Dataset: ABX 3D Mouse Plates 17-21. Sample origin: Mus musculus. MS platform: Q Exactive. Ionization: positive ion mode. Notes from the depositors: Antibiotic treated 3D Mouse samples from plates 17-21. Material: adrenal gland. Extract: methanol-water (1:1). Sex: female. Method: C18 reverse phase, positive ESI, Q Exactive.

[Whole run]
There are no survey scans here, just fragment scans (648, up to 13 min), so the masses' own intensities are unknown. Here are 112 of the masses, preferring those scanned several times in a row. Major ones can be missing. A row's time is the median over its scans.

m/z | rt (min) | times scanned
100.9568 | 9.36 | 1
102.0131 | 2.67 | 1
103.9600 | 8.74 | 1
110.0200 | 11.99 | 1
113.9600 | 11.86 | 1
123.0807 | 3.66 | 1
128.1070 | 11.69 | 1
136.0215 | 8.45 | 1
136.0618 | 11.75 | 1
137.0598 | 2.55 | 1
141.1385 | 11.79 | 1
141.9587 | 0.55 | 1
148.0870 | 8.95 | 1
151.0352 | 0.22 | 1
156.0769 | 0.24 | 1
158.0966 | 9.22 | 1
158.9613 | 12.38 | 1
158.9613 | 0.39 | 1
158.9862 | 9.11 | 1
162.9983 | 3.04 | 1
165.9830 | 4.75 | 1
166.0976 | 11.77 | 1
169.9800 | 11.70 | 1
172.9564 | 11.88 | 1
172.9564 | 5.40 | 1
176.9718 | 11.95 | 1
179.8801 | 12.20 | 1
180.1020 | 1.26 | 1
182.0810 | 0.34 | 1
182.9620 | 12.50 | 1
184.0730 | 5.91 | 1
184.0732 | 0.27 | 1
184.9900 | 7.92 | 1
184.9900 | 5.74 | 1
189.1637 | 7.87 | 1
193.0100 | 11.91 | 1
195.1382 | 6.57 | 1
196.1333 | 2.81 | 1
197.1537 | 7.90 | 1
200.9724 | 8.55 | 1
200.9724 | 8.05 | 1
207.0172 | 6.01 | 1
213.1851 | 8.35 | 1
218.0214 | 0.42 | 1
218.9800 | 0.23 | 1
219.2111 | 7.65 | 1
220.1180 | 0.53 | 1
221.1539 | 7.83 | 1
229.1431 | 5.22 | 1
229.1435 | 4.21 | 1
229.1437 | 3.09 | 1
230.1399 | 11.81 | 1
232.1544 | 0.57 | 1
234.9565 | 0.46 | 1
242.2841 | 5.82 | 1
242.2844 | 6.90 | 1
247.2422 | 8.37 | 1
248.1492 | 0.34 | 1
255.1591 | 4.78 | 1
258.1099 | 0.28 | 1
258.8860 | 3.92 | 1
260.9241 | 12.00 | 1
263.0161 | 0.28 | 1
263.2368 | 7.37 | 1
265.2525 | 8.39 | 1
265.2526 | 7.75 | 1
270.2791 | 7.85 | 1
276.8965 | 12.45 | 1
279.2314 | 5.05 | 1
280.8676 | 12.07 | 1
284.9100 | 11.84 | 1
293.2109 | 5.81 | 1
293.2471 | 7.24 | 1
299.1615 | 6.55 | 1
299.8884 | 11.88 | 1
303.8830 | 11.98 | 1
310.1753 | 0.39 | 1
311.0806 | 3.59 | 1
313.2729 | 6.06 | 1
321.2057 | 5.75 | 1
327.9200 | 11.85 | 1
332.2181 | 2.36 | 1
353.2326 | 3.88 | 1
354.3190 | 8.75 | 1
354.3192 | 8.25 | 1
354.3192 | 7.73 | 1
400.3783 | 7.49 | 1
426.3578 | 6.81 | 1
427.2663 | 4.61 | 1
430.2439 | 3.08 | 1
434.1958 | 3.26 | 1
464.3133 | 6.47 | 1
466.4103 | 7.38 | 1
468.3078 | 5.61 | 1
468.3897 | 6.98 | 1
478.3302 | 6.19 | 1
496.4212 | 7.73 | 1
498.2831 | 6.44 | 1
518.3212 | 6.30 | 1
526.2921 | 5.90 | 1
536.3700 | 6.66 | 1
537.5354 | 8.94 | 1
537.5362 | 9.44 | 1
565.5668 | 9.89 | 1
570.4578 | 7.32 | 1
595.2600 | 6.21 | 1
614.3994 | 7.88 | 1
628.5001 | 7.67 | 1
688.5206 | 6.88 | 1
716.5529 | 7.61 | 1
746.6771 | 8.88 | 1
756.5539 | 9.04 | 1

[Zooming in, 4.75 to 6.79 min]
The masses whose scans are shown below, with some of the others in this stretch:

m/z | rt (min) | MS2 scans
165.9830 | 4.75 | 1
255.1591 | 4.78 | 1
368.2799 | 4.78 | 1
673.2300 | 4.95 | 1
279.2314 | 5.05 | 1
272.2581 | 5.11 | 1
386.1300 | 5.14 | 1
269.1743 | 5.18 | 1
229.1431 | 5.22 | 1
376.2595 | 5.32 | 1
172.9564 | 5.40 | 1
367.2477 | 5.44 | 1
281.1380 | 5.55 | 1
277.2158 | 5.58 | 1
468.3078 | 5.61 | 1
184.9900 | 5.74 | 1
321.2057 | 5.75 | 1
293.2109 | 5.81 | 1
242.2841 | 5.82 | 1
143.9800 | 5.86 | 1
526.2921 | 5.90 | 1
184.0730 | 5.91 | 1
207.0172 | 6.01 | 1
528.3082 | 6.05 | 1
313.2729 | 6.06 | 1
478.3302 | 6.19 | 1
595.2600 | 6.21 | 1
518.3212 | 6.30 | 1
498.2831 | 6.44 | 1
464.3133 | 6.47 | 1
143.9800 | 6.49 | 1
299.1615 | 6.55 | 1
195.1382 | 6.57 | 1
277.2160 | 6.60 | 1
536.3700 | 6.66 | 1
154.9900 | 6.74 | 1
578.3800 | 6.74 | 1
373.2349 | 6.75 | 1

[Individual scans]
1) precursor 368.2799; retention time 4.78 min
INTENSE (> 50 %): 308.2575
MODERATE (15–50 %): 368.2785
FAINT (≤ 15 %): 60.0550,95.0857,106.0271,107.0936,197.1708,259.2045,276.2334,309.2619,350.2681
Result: Ion formula C21H38NO4+; adduct and structure open.
Assigned peaks: 95.0857 C7H11+ | 308.2575 C19H34NO2+ (loss of C2H4O2) | 350.2681 C21H36NO3+ (loss of H2O) | 368.2785 C21H38NO4+ precursor

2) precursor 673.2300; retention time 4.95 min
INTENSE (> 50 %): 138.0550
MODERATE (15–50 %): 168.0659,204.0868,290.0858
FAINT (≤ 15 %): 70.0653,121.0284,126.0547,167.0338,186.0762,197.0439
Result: Ion formula C25H41N2O19+; adduct and structure open.
Assigned peaks: 70.0653 C4H8N+ | 121.0284 C7H5O2+ | 126.0547 C6H8NO2+ | 138.0550 C7H8NO2+ | 167.0338 C8H7O4+ | 168.0659 C8H10NO3+ | 186.0762 C8H12NO4+ | 197.0439 C9H9O5+ | 204.0868 C8H14NO5+
Candidates for C25H42N2O20 [M+H-H2O]+, with the chance of each: 9% beta-Neup5Gc-(2->6)-Galp-(1->4)-GlcpNAc, CC(=O)NC1C(O)OC(CO)C(OC2OC(COC3(C(=O)O)CC(O)C(NC(=O)CO)C(C(O)C(O)CO)O3)C(O)C(O)C2O)C1O | 4% alpha-Neup5Gc-(2->3)-Galp-(1->4)-GlcNAcp, CC(=O)NC1C(O)OC(CO)C(OC2OC(CO)C(O)C(OC3(C(=O)O)CC(O)C(NC(=O)CO)C(C(O)C(O)CO)O3)C2O)C1O | 87% none of these

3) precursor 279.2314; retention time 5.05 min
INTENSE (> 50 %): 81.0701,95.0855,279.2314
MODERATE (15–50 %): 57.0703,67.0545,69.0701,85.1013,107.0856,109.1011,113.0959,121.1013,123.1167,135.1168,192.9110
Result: Ion formula C18H31O2+; adduct and structure open. Likely class: Fatty Acyls.
Assigned peaks: 57.0703 C4H9+ | 67.0545 C5H7+ | 69.0701 C5H9+ | 81.0701 C6H9+ | 85.1013 C6H13+ | 95.0855 C7H11+ | 107.0856 C8H11+ | 109.1011 C8H13+ | 113.0959 C7H13O+ | 121.1013 C9H13+ | 123.1167 C9H15+ | 135.1168 C10H15+ | 279.2314 C18H31O2+ precursor

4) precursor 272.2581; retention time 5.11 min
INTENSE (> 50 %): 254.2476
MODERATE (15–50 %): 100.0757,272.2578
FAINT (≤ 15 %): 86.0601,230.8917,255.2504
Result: Ion C16H34NO2+, likely [M+H]+ of C16H33NO2; structure open.
Assigned peaks: 86.0601 C4H8NO+ | 100.0757 C5H10NO+ | 254.2476 C16H32NO+ (loss of H2O) | 272.2578 C16H34NO2+ precursor
Candidates for C16H33NO2 [M+H]+, with the chance of each: 11% CCCCCCCCCCCCN1CCOC(O)C1 (in silico) | 89% none of these

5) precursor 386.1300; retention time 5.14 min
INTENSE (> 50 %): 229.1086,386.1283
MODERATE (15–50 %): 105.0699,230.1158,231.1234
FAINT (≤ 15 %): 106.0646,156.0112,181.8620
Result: Ion C18H20N5O3S+, likely [M+H]+ of C18H19N5O3S; structure open.
Assigned peaks: 105.0699 C8H9+ | 106.0646 C7H8N+ | 156.0112 C6H6NO2S+ | 229.1086 C12H13N4O+ | 230.1158 C12H14N4O+• | 231.1234 C12H15N4O+ | 386.1283 C18H20N5O3S+ precursor

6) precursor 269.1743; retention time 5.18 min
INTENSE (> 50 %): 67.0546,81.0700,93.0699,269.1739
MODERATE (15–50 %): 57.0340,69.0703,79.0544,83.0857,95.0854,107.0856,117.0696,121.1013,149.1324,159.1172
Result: Ion formula C15H25O4+; adduct and structure open.
Assigned peaks: 57.0340 C3H5O+ | 67.0546 C5H7+ | 69.0703 C5H9+ | 79.0544 C6H7+ | 81.0700 C6H9+ | 83.0857 C6H11+ | 93.0699 C7H9+ | 95.0854 C7H11+ | 107.0856 C8H11+ | 117.0696 C9H9+ | 121.1013 C9H13+ | 149.1324 C11H17+ | 159.1172 C12H15+ | 269.1739 C15H25O4+ precursor

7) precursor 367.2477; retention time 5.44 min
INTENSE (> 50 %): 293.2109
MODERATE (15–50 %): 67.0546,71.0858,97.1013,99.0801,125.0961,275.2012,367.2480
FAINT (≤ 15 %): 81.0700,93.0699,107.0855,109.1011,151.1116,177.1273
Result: Ion formula C21H35O5+; adduct and structure open.
Assigned peaks: 67.0546 C5H7+ | 71.0858 C5H11+ | 81.0700 C6H9+ | 93.0699 C7H9+ | 97.1013 C7H13+ | 99.0801 C6H11O+ | 107.0855 C8H11+ | 109.1011 C8H13+ | 125.0961 C8H13O+ | 151.1116 C10H15O+ | 177.1273 C12H17O+ | 275.2012 C18H27O2+ (loss of C3H8O3) | 293.2109 C18H29O3+ (loss of C3H6O2) | 367.2480 C21H35O5+ precursor

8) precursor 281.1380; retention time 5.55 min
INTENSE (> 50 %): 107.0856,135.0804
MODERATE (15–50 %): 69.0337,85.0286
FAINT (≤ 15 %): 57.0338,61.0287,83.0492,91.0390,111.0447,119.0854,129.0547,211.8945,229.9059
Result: Ion formula C15H21O5+; adduct and structure open.
Assigned peaks: 57.0338 C3H5O+ | 61.0287 C2H5O2+ | 69.0337 C4H5O+ | 83.0492 C5H7O+ | 85.0286 C4H5O2+ | 91.0390 C3H7O3+ | 107.0856 C8H11+ | 111.0447 C6H7O2+ | 119.0854 C9H11+ | 129.0547 C6H9O3+ | 135.0804 C9H11O+
Candidates for C15H22O6 [M+H-H2O]+, with the chance of each: 27% Cc1ccc(C2OC(CO)C(O)C(C(O)CO)O2)cc1C | 9% Cc1ccc(C2OCC(O)C(C(O)C(O)CO)O2)cc1C | 7% Cc1ccc(C2OCC(O)C(C(O)C(O)CO)O2)c(C)c1 | 57% none of these

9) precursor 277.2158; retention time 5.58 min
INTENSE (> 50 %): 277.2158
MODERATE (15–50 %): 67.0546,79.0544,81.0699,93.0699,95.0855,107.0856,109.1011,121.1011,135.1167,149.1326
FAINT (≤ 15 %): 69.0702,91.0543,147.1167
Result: Ion formula C18H29O2+; adduct and structure open.
Assigned peaks: 67.0546 C5H7+ | 69.0702 C5H9+ | 79.0544 C6H7+ | 81.0699 C6H9+ | 91.0543 C7H7+ | 93.0699 C7H9+ | 95.0855 C7H11+ | 107.0856 C8H11+ | 109.1011 C8H13+ | 121.1011 C9H13+ | 135.1167 C10H15+ | 147.1167 C11H15+ | 149.1326 C11H17+ | 277.2158 C18H29O2+ precursor

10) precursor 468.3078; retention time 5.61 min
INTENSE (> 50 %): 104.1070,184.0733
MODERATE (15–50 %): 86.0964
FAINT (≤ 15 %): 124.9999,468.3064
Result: [M+H]+ of LPC 14:0, C22H46NO7P (rule-based lipid annotation). Branching and the place of the chain on the backbone are not determined.
Assigned peaks: 86.0964 C5H12N+ | 104.1070 C5H14NO+ | 124.9999 C2H6O4P+ | 184.0733 C5H15NO4P+ | 468.3064 C22H47NO7P+ precursor

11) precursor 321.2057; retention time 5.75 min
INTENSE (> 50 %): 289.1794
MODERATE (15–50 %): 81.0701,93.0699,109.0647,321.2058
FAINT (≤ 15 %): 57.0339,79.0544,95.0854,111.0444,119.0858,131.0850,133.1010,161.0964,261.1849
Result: Ion formula C19H29O4+; adduct and structure open.
Assigned peaks: 57.0339 C3H5O+ | 79.0544 C6H7+ | 81.0701 C6H9+ | 93.0699 C7H9+ | 95.0854 C7H11+ | 109.0647 C7H9O+ | 111.0444 C6H7O2+ | 119.0858 C9H11+ | 131.0850 C10H11+ | 133.1010 C10H13+ | 161.0964 C11H13O+ | 261.1849 C17H25O2+ (loss of C2H4O2) | 289.1794 C18H25O3+ (loss of CH4O) | 321.2058 C19H29O4+ precursor
Candidates for C19H28O4 [M+H]+, with the chance of each: 11% CCC(=O)C=CC1=C(CCCCCCCC(=O)OC)C(=O)CC1 | 8% CCC1=C(C=CC(=O)CCCCCCCC(=O)OC)CCC1=O | 81% none of these

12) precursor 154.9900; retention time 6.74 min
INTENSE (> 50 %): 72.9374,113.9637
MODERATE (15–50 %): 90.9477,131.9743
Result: Likely inorganic or metal-containing ion.

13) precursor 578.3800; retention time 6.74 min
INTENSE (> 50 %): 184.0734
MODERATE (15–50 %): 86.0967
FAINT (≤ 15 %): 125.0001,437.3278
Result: Ion C29H57NO8P+, likely [M+H]+ of C29H56NO8P; structure open. Likely class: Glycerophospholipids.
Assigned peaks: 86.0967 C5H12N+ | 125.0001 C2H6O4P+ | 184.0734 C5H15NO4P+ | 437.3278 C26H45O5+

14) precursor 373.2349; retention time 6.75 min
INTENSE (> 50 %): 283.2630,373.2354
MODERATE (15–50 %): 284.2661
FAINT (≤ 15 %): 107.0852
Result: Ion formula probably C21H34NaO4+. This scan alone may not settle the call.

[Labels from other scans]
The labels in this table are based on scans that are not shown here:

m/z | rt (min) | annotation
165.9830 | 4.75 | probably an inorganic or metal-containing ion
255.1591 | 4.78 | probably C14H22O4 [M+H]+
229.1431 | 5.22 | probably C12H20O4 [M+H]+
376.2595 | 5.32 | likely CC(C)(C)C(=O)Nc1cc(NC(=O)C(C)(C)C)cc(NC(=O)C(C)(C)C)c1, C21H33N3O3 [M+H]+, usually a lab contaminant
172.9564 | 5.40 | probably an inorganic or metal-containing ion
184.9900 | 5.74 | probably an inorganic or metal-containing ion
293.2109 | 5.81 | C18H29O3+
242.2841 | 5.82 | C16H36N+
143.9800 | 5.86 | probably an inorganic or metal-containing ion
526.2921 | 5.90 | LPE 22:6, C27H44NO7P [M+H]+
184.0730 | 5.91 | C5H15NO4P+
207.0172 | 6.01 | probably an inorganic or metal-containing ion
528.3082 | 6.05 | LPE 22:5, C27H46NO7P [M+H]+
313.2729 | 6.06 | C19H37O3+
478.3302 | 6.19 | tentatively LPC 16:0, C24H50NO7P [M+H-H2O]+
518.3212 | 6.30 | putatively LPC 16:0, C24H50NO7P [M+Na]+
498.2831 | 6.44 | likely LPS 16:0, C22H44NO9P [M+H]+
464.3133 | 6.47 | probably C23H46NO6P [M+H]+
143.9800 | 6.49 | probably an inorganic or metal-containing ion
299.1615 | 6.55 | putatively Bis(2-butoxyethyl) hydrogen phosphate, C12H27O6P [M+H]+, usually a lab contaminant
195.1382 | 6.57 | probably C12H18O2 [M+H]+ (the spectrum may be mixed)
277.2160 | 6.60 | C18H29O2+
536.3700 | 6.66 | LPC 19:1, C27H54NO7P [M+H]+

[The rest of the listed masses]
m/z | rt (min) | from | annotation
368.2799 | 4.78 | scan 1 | C21H38NO4+
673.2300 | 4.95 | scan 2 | C25H41N2O19+
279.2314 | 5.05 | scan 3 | C18H31O2+
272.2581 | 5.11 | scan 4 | probably C16H33NO2 [M+H]+
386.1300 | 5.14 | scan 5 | probably C18H19N5O3S [M+H]+
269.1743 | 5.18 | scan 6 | C15H25O4+
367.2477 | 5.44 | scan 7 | C21H35O5+
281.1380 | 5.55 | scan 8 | C15H21O5+
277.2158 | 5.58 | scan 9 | C18H29O2+
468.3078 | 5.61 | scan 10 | LPC 14:0, C22H46NO7P [M+H]+
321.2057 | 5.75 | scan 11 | C19H29O4+
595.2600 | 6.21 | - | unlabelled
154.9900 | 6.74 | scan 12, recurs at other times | probably an inorganic or metal-containing ion (perhaps background, or a peak's tail)
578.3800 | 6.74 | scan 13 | probably C29H56NO8P [M+H]+
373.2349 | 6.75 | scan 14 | tentatively C21H34NaO4+